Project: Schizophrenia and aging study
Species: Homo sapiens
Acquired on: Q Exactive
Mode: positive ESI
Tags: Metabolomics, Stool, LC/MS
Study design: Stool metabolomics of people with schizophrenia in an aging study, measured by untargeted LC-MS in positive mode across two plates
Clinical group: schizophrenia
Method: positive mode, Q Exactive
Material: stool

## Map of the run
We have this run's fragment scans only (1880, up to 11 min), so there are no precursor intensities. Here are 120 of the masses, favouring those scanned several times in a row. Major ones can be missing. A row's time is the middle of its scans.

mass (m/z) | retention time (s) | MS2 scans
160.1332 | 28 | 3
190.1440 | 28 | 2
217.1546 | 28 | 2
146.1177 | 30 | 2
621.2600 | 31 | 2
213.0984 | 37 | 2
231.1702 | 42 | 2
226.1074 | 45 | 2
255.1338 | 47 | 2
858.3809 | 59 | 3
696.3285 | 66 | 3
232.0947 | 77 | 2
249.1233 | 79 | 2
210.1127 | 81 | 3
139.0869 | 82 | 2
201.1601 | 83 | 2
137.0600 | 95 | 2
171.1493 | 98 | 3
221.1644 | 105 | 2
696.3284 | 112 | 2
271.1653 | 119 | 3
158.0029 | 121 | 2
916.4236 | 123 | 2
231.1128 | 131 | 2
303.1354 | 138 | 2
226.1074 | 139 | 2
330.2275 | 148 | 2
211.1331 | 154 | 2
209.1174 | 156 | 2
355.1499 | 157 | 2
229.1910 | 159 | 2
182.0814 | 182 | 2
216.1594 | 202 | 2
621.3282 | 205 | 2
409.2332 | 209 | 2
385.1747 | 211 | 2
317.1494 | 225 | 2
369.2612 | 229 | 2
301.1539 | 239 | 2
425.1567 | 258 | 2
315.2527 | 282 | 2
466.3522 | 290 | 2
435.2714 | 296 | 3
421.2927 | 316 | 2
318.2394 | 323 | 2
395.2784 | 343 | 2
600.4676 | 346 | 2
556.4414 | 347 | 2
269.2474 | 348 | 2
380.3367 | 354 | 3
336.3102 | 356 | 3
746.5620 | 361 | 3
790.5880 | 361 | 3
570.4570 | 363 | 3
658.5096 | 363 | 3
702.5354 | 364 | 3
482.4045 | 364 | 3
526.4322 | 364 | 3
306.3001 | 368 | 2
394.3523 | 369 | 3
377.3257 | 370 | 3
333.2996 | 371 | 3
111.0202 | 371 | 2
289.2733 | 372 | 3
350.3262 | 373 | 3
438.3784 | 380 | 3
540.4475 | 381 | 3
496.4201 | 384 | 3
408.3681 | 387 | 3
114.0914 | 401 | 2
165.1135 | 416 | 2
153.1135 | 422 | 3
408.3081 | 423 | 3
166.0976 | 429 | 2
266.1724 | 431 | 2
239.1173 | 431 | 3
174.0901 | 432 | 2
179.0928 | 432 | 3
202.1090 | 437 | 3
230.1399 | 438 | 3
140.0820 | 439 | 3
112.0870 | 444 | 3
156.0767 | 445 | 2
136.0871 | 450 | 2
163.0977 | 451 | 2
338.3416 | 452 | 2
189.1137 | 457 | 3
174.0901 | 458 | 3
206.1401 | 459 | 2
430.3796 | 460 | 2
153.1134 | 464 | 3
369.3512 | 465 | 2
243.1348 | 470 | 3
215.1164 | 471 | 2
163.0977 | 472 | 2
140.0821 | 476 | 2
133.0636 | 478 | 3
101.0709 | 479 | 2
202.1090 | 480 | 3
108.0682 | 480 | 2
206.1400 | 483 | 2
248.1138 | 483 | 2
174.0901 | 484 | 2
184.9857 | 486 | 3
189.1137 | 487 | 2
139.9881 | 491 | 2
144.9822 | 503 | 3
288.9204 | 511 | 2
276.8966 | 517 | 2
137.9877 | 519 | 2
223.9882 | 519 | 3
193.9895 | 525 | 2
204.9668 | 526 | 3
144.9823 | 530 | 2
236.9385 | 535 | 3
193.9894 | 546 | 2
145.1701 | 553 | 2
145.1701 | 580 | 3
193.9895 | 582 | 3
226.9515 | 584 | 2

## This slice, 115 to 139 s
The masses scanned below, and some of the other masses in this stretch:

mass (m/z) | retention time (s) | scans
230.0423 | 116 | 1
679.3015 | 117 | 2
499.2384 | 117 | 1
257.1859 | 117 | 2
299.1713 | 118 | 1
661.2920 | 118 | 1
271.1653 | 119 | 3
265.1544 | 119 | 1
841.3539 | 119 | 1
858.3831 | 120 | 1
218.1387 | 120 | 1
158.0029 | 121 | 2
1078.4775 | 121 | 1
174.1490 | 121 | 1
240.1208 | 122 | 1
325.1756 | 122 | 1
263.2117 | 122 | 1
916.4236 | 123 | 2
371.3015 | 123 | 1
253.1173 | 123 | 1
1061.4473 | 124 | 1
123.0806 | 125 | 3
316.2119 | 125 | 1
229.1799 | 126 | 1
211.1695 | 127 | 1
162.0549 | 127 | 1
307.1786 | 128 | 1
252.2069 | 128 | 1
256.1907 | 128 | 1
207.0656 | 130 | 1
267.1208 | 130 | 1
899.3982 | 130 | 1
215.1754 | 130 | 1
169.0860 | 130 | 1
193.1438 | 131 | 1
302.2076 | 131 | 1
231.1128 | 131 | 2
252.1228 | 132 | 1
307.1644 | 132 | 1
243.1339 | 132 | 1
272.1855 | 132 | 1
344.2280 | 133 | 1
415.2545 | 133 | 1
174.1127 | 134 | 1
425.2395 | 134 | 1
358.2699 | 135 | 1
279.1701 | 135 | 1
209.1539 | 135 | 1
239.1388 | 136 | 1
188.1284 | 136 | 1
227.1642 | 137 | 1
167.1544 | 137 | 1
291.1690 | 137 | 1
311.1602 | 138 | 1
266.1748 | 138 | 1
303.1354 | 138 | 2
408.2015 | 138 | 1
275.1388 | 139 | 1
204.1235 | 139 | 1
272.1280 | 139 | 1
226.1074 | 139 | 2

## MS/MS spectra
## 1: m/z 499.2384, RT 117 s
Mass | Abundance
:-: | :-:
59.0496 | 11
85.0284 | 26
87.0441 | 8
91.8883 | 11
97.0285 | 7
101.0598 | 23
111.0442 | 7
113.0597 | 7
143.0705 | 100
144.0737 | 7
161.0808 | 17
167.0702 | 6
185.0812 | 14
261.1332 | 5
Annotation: Ion C21H39O13+, likely [M+H]+ of C21H38O13; structure open.
Fragment ions: 59.0496 C3H7O+; 85.0284 C4H5O2+; 87.0441 C4H7O2+; 97.0285 C5H5O2+; 101.0598 C5H9O2+; 111.0442 C6H7O2+; 113.0597 C6H9O2+; 143.0705 C7H11O3+; 161.0808 C7H13O4+; 167.0702 C9H11O3+; 185.0812 C9H13O4+; 261.1332 C12H21O6+

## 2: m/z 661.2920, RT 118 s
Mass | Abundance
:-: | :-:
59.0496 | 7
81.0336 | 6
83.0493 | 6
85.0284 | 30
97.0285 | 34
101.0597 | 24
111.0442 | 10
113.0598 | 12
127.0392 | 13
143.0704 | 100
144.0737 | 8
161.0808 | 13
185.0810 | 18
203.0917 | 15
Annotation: Ion C27H49O18+, likely [M+H]+ of C27H48O18; structure open.
Fragment ions: 59.0496 C3H7O+; 81.0336 C5H5O+; 83.0493 C5H7O+; 85.0284 C4H5O2+; 97.0285 C5H5O2+; 101.0597 C5H9O2+; 111.0442 C6H7O2+; 113.0598 C6H9O2+; 127.0392 C6H7O3+; 143.0704 C7H11O3+; 161.0808 C7H13O4+; 185.0810 C9H13O4+; 203.0917 C9H15O5+

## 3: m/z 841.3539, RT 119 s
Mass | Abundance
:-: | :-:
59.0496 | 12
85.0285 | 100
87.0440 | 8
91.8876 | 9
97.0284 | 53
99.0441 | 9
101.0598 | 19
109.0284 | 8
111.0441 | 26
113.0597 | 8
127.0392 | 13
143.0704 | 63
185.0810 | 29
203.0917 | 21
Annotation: Small ions: 143.0704 C7H11O3+, 127.0392 C6H7O3+, 113.0597 C6H9O2+, 111.0441 C6H7O2+, 109.0284 C6H5O2+, 101.0598 C5H9O2+, 99.0441 C5H7O2+, 97.0284 C5H5O2+, 87.0440 C4H7O2+, 85.0285 C4H5O2+, 59.0496 C3H7O+.

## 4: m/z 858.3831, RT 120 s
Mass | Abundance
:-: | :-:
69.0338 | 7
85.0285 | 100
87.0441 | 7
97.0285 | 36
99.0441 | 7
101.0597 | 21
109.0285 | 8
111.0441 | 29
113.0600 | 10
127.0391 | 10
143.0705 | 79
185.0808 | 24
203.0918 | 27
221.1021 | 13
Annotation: Ion formula probably C33H64NO24+.
Fragment ions: 69.0338 C4H5O+; 85.0285 C4H5O2+; 87.0441 C4H7O2+; 97.0285 C5H5O2+; 99.0441 C5H7O2+; 101.0597 C5H9O2+; 109.0285 C6H5O2+; 111.0441 C6H7O2+; 113.0600 C6H9O2+; 127.0391 C6H7O3+; 143.0705 C7H11O3+; 185.0808 C9H13O4+; 203.0918 C9H15O5+; 221.1021 C9H17O6+

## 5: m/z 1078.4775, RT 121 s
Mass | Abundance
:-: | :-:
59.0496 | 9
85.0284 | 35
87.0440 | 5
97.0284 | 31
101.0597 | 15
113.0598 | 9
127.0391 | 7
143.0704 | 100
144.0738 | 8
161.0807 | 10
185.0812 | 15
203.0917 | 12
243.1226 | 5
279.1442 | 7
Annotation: Small ions: 143.0704 C7H11O3+, 127.0391 C6H7O3+, 113.0598 C6H9O2+, 101.0597 C5H9O2+, 97.0284 C5H5O2+, 85.0284 C4H5O2+, 59.0496 C3H7O+.

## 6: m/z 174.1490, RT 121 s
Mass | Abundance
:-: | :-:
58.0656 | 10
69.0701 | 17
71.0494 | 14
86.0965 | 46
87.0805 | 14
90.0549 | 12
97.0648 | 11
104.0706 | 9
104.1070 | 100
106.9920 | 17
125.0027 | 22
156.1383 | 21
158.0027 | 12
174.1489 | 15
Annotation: Ion C9H20NO2+, likely [M+H]+ of C9H19NO2; structure open.
Ranked candidates for C9H19NO2 [M+H]+: 48% N-(5-hydroxypentyl)butanamide, CCCC(=O)NCCCCCO; 13% N-(5-hydroxypentyl)-2-methylpropanamide, CC(C)C(=O)NCCCCCO; 39% not listed
Fragment ions: 58.0656 C3H8N+ (C6H12O2 lost); 69.0701 C5H9+ (C4H11NO2 lost); 71.0494 C4H7O+ (C5H13NO lost); 86.0965 C5H12N+ (C4H8O2 lost); 87.0805 C5H11O+ (C4H9NO lost); 90.0549 C3H8NO2+ (C6H12 lost); 97.0648 C6H9O+; 104.0706 C4H10NO2+ (C5H10 lost); 104.1070 C5H14NO+ (C4H6O lost); 156.1383 C9H18NO+ (H2O lost); 174.1489 C9H20NO2+ (precursor)

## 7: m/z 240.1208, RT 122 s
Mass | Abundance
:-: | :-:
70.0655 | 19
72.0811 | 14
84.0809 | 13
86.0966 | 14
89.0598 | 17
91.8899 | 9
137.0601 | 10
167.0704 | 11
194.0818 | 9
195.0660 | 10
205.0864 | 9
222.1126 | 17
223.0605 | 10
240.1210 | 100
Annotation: Ion C10H19NNaO4+, likely [M+Na]+ of C10H19NO4; structure open. This ion alone may not settle the call.
Fragment ions: 70.0655 C4H8N+ (C6H11NaO4 lost); 72.0811 C4H10N+ (C6H9NaO4 lost); 84.0809 C5H10N+ (C5H9NaO4 lost); 86.0966 C5H12N+ (C5H7NaO4 lost); 89.0598 C4H9O2+ (C6H10NNaO2 lost); 137.0601 C8H9O2+; 167.0704 C9H11O3+; 240.1210 C10H19NNaO4+ (precursor)

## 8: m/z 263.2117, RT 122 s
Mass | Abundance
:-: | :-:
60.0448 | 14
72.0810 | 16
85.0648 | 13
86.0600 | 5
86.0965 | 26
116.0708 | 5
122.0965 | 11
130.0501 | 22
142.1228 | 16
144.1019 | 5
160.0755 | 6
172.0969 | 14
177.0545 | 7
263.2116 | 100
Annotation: Ion formula probably C16H27N2O+.
Fragment ions: 60.0448 C2H6NO+; 72.0810 C4H10N+ (C12H17NO lost); 85.0648 C5H9O+ (C11H18N2 lost); 86.0600 C4H8NO+ (C12H19N lost); 86.0965 C5H12N+ (C11H15NO lost); 122.0965 C8H12N+ (C8H15NO lost); 142.1228 C8H16NO+ (C8H11N lost); 263.2116 C16H27N2O+ (precursor)

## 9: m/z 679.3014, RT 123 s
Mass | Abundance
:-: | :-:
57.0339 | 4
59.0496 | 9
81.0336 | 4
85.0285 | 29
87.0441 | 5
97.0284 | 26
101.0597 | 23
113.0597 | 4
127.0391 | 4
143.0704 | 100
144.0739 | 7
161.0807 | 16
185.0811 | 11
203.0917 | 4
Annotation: Ion formula probably C27H51O19+. This ion alone may not settle the call.
Fragment ions: 59.0496 C3H7O+; 81.0336 C5H5O+; 85.0285 C4H5O2+; 87.0441 C4H7O2+; 97.0284 C5H5O2+; 101.0597 C5H9O2+; 113.0597 C6H9O2+; 127.0391 C6H7O3+; 143.0704 C7H11O3+; 161.0807 C7H13O4+; 185.0811 C9H13O4+; 203.0917 C9H15O5+

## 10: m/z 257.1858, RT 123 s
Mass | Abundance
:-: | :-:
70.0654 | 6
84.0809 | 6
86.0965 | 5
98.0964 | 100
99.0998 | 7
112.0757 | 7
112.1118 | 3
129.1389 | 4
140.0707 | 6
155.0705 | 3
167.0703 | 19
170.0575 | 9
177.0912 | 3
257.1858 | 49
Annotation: Ion C13H25N2O3+, likely [M+H]+ of C13H24N2O3; structure open.
Fragment ions: 70.0654 C4H8N+ (C9H17NO3 lost); 84.0809 C5H10N+ (C8H15NO3 lost); 86.0965 C5H12N+ (C8H13NO3 lost); 98.0964 C6H12N+ (C7H13NO3 lost); 112.0757 C6H10NO+ (C7H15NO2 lost); 140.0707 C7H10NO2+ (C6H15NO lost); 257.1858 C13H25N2O3+ (precursor)

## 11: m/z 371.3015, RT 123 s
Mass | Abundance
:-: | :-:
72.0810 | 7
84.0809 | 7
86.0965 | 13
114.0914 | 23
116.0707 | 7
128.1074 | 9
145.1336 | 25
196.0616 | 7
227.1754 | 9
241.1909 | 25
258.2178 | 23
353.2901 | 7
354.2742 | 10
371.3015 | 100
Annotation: Composition C19H39N4O3+; not identified further.
Fragment ions: 72.0810 C4H10N+; 84.0809 C5H10N+; 86.0965 C5H12N+; 114.0914 C6H12NO+; 116.0707 C5H10NO2+; 128.1074 C7H14NO+; 145.1336 C7H17N2O+; 227.1754 C12H23N2O2+ (C7H16N2O lost); 241.1909 C13H25N2O2+ (C6H14N2O lost); 258.2178 C13H28N3O2+ (C6H11NO lost); 353.2901 C19H37N4O2+ (H2O lost); 354.2742 C19H36N3O3+ (NH3 lost); 371.3015 C19H39N4O3+ (precursor)

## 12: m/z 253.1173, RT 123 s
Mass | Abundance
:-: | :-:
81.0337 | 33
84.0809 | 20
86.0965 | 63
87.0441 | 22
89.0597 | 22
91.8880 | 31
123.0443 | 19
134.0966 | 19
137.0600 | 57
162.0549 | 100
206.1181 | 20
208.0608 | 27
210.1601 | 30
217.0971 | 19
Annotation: Ranked ion formulas (unconfirmed): C12H17N2O4+ 0.67. The first would be C12H16N2O4 as [M+H]+. Assuming C12H17N2O4+: assigned product ions: 217.0971 C12H13N2O2+, 208.0608 C10H10NO4+, 162.0549 C9H8NO2+, 137.0600 C8H9O2+, 134.0966 C9H12N+, 123.0443 C7H7O2+, 89.0597 C4H9O2+, 87.0441 C4H7O2+, 86.0965 C5H12N+, 84.0809 C5H10N+, 81.0337 C5H5O+. Precursor loses 2 H2O to 217.0971, C2H7N to 208.0608, C3H9NO2 to 162.0549.

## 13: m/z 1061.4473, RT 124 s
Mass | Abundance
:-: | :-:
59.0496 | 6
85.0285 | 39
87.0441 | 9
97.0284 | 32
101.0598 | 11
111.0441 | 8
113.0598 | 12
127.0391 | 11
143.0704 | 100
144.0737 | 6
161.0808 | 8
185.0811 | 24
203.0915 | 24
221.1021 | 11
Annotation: Small ions: 143.0704 C7H11O3+, 127.0391 C6H7O3+, 113.0598 C6H9O2+, 111.0441 C6H7O2+, 101.0598 C5H9O2+, 97.0284 C5H5O2+, 87.0441 C4H7O2+, 85.0285 C4H5O2+, 59.0496 C3H7O+.

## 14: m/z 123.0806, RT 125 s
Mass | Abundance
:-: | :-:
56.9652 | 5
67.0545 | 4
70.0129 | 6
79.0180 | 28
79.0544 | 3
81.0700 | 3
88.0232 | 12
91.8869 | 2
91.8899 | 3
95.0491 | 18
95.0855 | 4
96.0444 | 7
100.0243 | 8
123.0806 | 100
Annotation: Ion C8H11O+, likely [M+H]+ of C8H10O; structure open.
Fragment ions: 67.0545 C5H7+ (C3H4O lost); 79.0180 C5H3O+ (C3H8 lost); 79.0544 C6H7+ (C2H4O lost); 81.0700 C6H9+ (C2H2O lost); 95.0491 C6H7O+ (C2H4 lost); 95.0855 C7H11+ (CO lost); 123.0806 C8H11O+ (precursor)

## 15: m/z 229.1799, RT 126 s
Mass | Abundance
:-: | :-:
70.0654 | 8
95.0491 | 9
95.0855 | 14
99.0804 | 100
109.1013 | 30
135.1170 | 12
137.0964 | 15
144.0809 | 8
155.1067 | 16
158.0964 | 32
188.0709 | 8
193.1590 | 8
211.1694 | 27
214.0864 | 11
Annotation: Ion C13H25O3+, likely [M+H]+ of C13H24O3; structure open.
Fragment ions: 95.0491 C6H7O+; 95.0855 C7H11+ (C6H14O3 lost); 99.0804 C6H11O+ (C7H14O2 lost); 109.1013 C8H13+ (C5H12O3 lost); 135.1170 C10H15+; 155.1067 C9H15O2+ (C4H10O lost); 193.1590 C13H21O+ (2 H2O lost); 211.1694 C13H23O2+ (H2O lost)

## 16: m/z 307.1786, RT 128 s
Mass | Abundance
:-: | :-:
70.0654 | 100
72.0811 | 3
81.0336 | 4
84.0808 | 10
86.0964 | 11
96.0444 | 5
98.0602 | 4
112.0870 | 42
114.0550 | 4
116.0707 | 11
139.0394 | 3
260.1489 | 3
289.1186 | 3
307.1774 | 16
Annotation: Ranked ion formulas (unconfirmed): C12H27N4O3S+ 0.12. Small ions: 116.0707 C5H10NO2+, 112.0870 C5H10N3+, 96.0444 C5H6NO+, 86.0964 C5H12N+, 84.0808 C5H10N+, 70.0654 C4H8N+. Commonly read as 70.0654 (proline immonium), though other structures fit.

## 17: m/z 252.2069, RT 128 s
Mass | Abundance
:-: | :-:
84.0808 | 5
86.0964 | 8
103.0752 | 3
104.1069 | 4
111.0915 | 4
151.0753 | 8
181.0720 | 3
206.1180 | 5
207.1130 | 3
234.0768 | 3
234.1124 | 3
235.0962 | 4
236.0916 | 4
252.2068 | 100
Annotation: Small ions: 111.0915 C6H11N2+, 104.1069 C5H14NO+, 86.0964 C5H12N+, 84.0808 C5H10N+. Commonly read as 104.1069 (choline), 86.0964 (leucine or isoleucine immonium), 84.0808 (lysine or pipecolate immonium), though other structures fit.

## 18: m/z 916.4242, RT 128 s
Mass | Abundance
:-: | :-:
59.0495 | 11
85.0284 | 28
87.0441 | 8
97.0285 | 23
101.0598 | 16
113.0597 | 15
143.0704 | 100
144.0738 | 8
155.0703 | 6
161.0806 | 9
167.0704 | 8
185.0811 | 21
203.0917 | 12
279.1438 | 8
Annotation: Small ions: 155.0703 C8H11O3+, 143.0704 C7H11O3+, 113.0597 C6H9O2+, 101.0598 C5H9O2+, 97.0285 C5H5O2+, 87.0441 C4H7O2+, 85.0284 C4H5O2+, 59.0495 C3H7O+.

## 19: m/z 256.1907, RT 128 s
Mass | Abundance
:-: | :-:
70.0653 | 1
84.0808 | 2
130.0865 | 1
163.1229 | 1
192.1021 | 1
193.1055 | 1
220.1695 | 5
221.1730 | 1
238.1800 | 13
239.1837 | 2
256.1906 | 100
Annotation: Ion C14H26NO3+, likely [M+H]+ of C14H25NO3; structure open.
Fragment ions: 70.0653 C4H8N+ (C10H18O3 lost); 84.0808 C5H10N+ (C9H16O3 lost); 130.0865 C6H12NO2+ (C8H14O lost); 220.1695 C14H22NO+ (2 H2O lost); 238.1800 C14H24NO2+ (H2O lost); 256.1906 C14H26NO3+ (precursor)

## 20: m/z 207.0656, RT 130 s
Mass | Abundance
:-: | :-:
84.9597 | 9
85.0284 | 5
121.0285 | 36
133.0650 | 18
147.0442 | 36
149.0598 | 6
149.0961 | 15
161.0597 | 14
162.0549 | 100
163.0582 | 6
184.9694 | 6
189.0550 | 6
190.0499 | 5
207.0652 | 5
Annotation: Composition C11H11O4+; not identified further.

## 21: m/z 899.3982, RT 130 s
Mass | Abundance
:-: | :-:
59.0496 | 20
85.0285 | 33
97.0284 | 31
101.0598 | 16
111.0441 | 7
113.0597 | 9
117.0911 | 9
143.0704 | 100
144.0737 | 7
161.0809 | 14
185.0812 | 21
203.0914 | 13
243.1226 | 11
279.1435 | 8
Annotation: Small ions: 161.0809 C7H13O4+, 143.0704 C7H11O3+, 117.0911 C6H13O2+, 113.0597 C6H9O2+, 111.0441 C6H7O2+, 101.0598 C5H9O2+, 97.0284 C5H5O2+, 85.0285 C4H5O2+, 59.0496 C3H7O+.

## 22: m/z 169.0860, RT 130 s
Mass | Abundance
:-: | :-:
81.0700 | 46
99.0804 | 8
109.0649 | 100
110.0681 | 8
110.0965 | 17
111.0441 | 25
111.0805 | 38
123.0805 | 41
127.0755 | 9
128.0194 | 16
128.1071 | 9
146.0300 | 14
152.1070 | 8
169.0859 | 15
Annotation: Composition C9H13O3+; not identified further.
Ranked candidates for C9H12O3 [M+H]+: 9% 3-methyl-2-(3-oxobutyl)-2H-furan-5-one, CC(=O)CCC1OC(=O)C=C1C; 4% Epoxyoxophorone, CC1(C)CC(=O)C2OC2(C)C1=O; 3% 2-(3-oxobutyl)cyclopentane-1,3-dione, CC(=O)CCC1C(=O)CCC1=O; 3% CC(=O)CCC1=C(C)COC1=O (in silico); 81% not listed
Fragment ions: 81.0700 C6H9+ (C3H4O3 lost); 99.0804 C6H11O+ (C3H2O2 lost); 109.0649 C7H9O+ (C2H4O2 lost); 111.0441 C6H7O2+ (C3H6O lost); 111.0805 C7H11O+ (C2H2O2 lost); 123.0805 C8H11O+ (CH2O2 lost); 127.0755 C7H11O2+ (C2H2O lost); 169.0859 C9H13O3+ (precursor)

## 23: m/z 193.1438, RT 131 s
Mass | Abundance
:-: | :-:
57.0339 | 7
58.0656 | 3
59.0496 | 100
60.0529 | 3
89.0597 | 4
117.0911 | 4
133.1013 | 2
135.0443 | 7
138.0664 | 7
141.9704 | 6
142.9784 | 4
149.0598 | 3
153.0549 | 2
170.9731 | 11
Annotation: Ion C9H21O4+, likely [M+H]+ of C9H20O4; structure open.
Ranked candidates for C9H20O4 [M+H]+: 34% 2-[2-(2-hydroxypropoxy)propoxy]propan-1-ol, CC(O)COC(C)COC(C)CO; 28% 3-[3-(3-hydroxypropoxy)propoxy]propan-1-ol, OCCCOCCCOCCCO; 5% 1-[2-(2-hydroxypropoxy)propoxy]propan-2-ol, CC(O)COCC(C)OCC(C)O; 33% not listed
Fragment ions: 57.0339 C3H5O+; 59.0496 C3H7O+ (C6H14O3 lost)

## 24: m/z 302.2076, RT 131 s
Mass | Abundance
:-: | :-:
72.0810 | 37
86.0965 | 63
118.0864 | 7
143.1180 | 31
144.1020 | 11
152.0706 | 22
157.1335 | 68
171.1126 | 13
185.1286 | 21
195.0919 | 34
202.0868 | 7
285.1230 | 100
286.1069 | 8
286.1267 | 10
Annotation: Ion C14H28N3O4+, likely [M+H]+ of C14H27N3O4; structure open.
Fragment ions: 72.0810 C4H10N+; 86.0965 C5H12N+; 118.0864 C5H12NO2+ (C9H16N2O2 lost); 143.1180 C7H15N2O+ (C7H13NO3 lost); 144.1020 C7H14NO2+ (C7H14N2O2 lost); 152.0706 C8H10NO2+; 157.1335 C8H17N2O+ (C6H11NO3 lost); 171.1126 C8H15N2O2+ (C6H13NO2 lost); 185.1286 C9H17N2O2+ (C5H11NO2 lost)

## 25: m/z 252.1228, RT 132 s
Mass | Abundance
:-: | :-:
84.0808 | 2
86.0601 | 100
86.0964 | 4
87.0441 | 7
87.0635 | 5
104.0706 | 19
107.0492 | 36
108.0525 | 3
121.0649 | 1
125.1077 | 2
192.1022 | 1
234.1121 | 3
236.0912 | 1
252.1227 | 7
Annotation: Ion C13H18NO4+, likely [M+H]+ of C13H17NO4; structure open. Likely class: Carboxylic acids and derivatives.
Ranked candidates for C13H17NO4 [M+H]+: 21% O=C(O)CCCNC(=O)CCc1ccc(O)cc1 (in silico); 79% not listed
Fragment ions: 86.0601 C4H8NO+ (C9H10O3 lost); 87.0441 C4H7O2+ (C9H11NO2 lost); 104.0706 C4H10NO2+ (C9H8O2 lost); 107.0492 C7H7O+ (C6H11NO3 lost); 252.1227 C13H18NO4+ (precursor)

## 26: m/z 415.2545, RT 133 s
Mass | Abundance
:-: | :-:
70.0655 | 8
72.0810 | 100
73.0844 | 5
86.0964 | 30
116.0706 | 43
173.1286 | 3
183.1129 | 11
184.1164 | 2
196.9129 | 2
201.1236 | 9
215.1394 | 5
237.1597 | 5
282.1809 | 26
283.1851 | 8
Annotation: Ion C19H35N4O6+, likely [M+H]+ of C19H34N4O6; structure open. Likely class: Polypeptides.
Ranked candidates for C19H34N4O6 [M+H]+: 16% CCC(C)C(N)C(=O)NC(CO)C(=O)NC(C(=O)N1CCCC1C(=O)O)C(C)C (in silico); 84% not listed
Fragment ions: 70.0655 C4H8N+; 72.0810 C4H10N+; 86.0964 C5H12N+; 116.0706 C5H10NO2+; 183.1129 C9H15N2O2+; 201.1236 C9H17N2O3+; 215.1394 C10H19N2O3+; 237.1597 C13H21N2O2+ (C6H14N2O4 lost); 282.1809 C14H24N3O3+ (C5H11NO3 lost)

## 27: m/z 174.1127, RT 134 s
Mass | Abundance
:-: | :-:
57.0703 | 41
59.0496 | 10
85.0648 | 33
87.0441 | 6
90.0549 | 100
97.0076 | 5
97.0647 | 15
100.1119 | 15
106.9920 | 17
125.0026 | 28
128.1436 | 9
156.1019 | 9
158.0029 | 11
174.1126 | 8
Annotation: Ion C8H16NO3+, likely [M+H]+ of C8H15NO3; structure open.
Ranked candidates for C8H15NO3 [M+H]+: 12% isovalerylalanine, CC(C)CC(=O)NC(C)C(=O)O; 3% 2-(pentanoylamino)propanoic acid, CCCCC(=O)NC(C)C(=O)O (in silico); 85% not listed
Fragment ions: 57.0703 C4H9+ (C4H7NO3 lost); 59.0496 C3H7O+ (C5H9NO2 lost); 85.0648 C5H9O+ (C3H7NO2 lost); 87.0441 C4H7O2+ (C4H9NO lost); 90.0549 C3H8NO2+ (C5H8O lost); 97.0647 C6H9O+ (C2H7NO2 lost); 100.1119 C6H14N+ (C2H2O3 lost); 156.1019 C8H14NO2+ (H2O lost); 174.1126 C8H16NO3+ (precursor)

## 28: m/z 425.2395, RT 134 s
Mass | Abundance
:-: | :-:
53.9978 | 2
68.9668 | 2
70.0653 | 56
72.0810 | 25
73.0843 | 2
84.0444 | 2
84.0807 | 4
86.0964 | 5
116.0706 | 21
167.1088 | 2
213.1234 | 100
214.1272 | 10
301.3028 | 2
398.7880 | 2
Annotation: Composition C20H33N4O6+; not identified further. Likely class: Polypeptides.
Fragment ions: 70.0653 C4H8N+; 72.0810 C4H10N+; 84.0807 C5H10N+; 86.0964 C5H12N+; 116.0706 C5H10NO2+; 213.1234 C10H17N2O3+

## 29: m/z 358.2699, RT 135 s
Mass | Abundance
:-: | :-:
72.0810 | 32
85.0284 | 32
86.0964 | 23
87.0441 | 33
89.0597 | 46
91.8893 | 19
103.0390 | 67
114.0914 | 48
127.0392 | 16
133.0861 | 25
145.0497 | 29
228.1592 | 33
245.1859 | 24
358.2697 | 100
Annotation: Ion C18H36N3O4+; neutral C18H35N3O4, RDBE 3; structure open.
Fragment ions: 72.0810 C4H10N+; 85.0284 C4H5O2+; 86.0964 C5H12N+; 87.0441 C4H7O2+; 103.0390 C4H7O3+; 114.0914 C6H12NO+; 127.0392 C6H7O3+; 145.0497 C6H9O4+; 228.1592 C12H22NO3+ (C6H14N2O lost); 245.1859 C12H25N2O3+ (C6H11NO lost); 358.2697 C18H36N3O4+ (precursor)

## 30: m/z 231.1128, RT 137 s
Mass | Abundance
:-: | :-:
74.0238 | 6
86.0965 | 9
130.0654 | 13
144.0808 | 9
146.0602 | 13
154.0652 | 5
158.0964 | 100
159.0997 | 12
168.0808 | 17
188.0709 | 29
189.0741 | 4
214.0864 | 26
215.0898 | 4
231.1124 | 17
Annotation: Level 2: Tetrahydroharman-3-carboxylic acid | C13H14N2O2 | [M+H]+ | c12ccccc1[nH]c1c2CC(C(=O)O)NC1C.
Fragment ions: 74.0238 C2H4NO2+ (C11H11N lost); 130.0654 C9H8N+ indolylmethyl (quinolinium); 144.0808 C10H10N+ (C3H5NO2 lost); 146.0602 C9H8NO+ (C4H7NO lost); 154.0652 C11H8N+ (C2H7NO2 lost); 158.0964 C11H12N+ (C2H3NO2 lost); 168.0808 C12H10N+ (CH5NO2 lost); 188.0709 C11H10NO2+ (C2H5N lost); 214.0864 C13H12NO2+ (NH3 lost); 231.1124 C13H15N2O2+ (precursor)

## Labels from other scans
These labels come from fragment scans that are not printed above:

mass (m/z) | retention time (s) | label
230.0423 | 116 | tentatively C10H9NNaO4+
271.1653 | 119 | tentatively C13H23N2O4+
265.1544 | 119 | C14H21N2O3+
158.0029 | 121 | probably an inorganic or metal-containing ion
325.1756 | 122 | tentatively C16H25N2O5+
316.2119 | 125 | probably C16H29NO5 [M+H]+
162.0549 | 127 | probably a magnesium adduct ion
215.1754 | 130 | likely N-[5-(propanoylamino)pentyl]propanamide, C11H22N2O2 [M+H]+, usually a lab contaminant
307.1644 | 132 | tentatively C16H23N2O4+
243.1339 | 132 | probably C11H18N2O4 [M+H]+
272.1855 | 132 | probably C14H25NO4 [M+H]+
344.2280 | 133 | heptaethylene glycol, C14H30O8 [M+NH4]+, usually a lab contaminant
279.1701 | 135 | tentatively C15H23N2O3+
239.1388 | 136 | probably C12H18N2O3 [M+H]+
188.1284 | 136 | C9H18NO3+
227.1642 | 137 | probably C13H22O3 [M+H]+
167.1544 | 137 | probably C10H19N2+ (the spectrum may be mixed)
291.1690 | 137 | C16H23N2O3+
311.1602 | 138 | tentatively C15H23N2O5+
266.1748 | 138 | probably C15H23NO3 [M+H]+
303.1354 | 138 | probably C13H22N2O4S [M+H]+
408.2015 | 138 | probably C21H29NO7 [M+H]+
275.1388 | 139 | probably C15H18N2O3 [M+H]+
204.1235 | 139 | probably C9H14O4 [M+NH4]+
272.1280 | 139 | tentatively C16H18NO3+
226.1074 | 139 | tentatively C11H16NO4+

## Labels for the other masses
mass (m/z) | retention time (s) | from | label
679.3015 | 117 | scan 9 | tentatively C27H51O19+
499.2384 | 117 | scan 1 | probably C21H38O13 [M+H]+
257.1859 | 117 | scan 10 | probably C13H24N2O3 [M+H]+
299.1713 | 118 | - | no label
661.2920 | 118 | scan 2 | probably C27H48O18 [M+H]+
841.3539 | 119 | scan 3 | no label
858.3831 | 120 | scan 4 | tentatively C33H64NO24+
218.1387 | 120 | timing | probably [M+H]+ of the molecule that gives 240.1208 (C10H19NO4)
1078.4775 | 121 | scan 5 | no label
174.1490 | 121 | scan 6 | probably C9H19NO2 [M+H]+
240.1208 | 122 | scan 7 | probably C10H19NO4 [M+Na]+
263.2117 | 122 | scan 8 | tentatively C16H27N2O+
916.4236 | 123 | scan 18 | no label
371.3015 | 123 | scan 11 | C19H39N4O3+
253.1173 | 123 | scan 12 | no label
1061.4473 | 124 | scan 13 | no label
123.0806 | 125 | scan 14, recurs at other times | probably C8H10O [M+H]+ (perhaps background, or a peak's tail)
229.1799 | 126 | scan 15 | probably C13H24O3 [M+H]+
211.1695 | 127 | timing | probably [M+H-H2O]+ of the molecule that gives 229.1799 (C13H24O3)
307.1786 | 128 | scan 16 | no label
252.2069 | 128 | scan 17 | no label
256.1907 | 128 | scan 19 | probably C14H25NO3 [M+H]+
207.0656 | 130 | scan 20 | probably C11H11O4+
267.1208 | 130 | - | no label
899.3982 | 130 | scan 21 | no label
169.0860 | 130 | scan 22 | C9H13O3+
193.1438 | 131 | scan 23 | probably C9H20O4 [M+H]+
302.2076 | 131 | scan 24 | probably C14H27N3O4 [M+H]+
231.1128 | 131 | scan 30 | putatively Tetrahydroharman-3-carboxylic acid, C13H14N2O2 [M+H]+
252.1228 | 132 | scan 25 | probably C13H17NO4 [M+H]+
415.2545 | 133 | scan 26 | probably C19H34N4O6 [M+H]+
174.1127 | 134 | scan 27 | probably C8H15NO3 [M+H]+
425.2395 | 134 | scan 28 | C20H33N4O6+
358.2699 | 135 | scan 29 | C18H36N3O4+
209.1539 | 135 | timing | probably [M+H-H2O]+ of the molecule that gives 227.1642 (C13H22O3)

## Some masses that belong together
- At 122 s, 2 masses probably come from one molecule, C10H19NO4: 240.1208 [M+Na]+ and 218.1387 [M+H]+.
- At 126 s, 2 masses probably come from one molecule, C13H24O3: 229.1799 [M+H]+ and 211.1695 [M+H-H2O]+.
- At 137 s, 2 masses probably come from one molecule, C13H22O3: 227.1642 [M+H]+ and 209.1539 [M+H-H2O]+.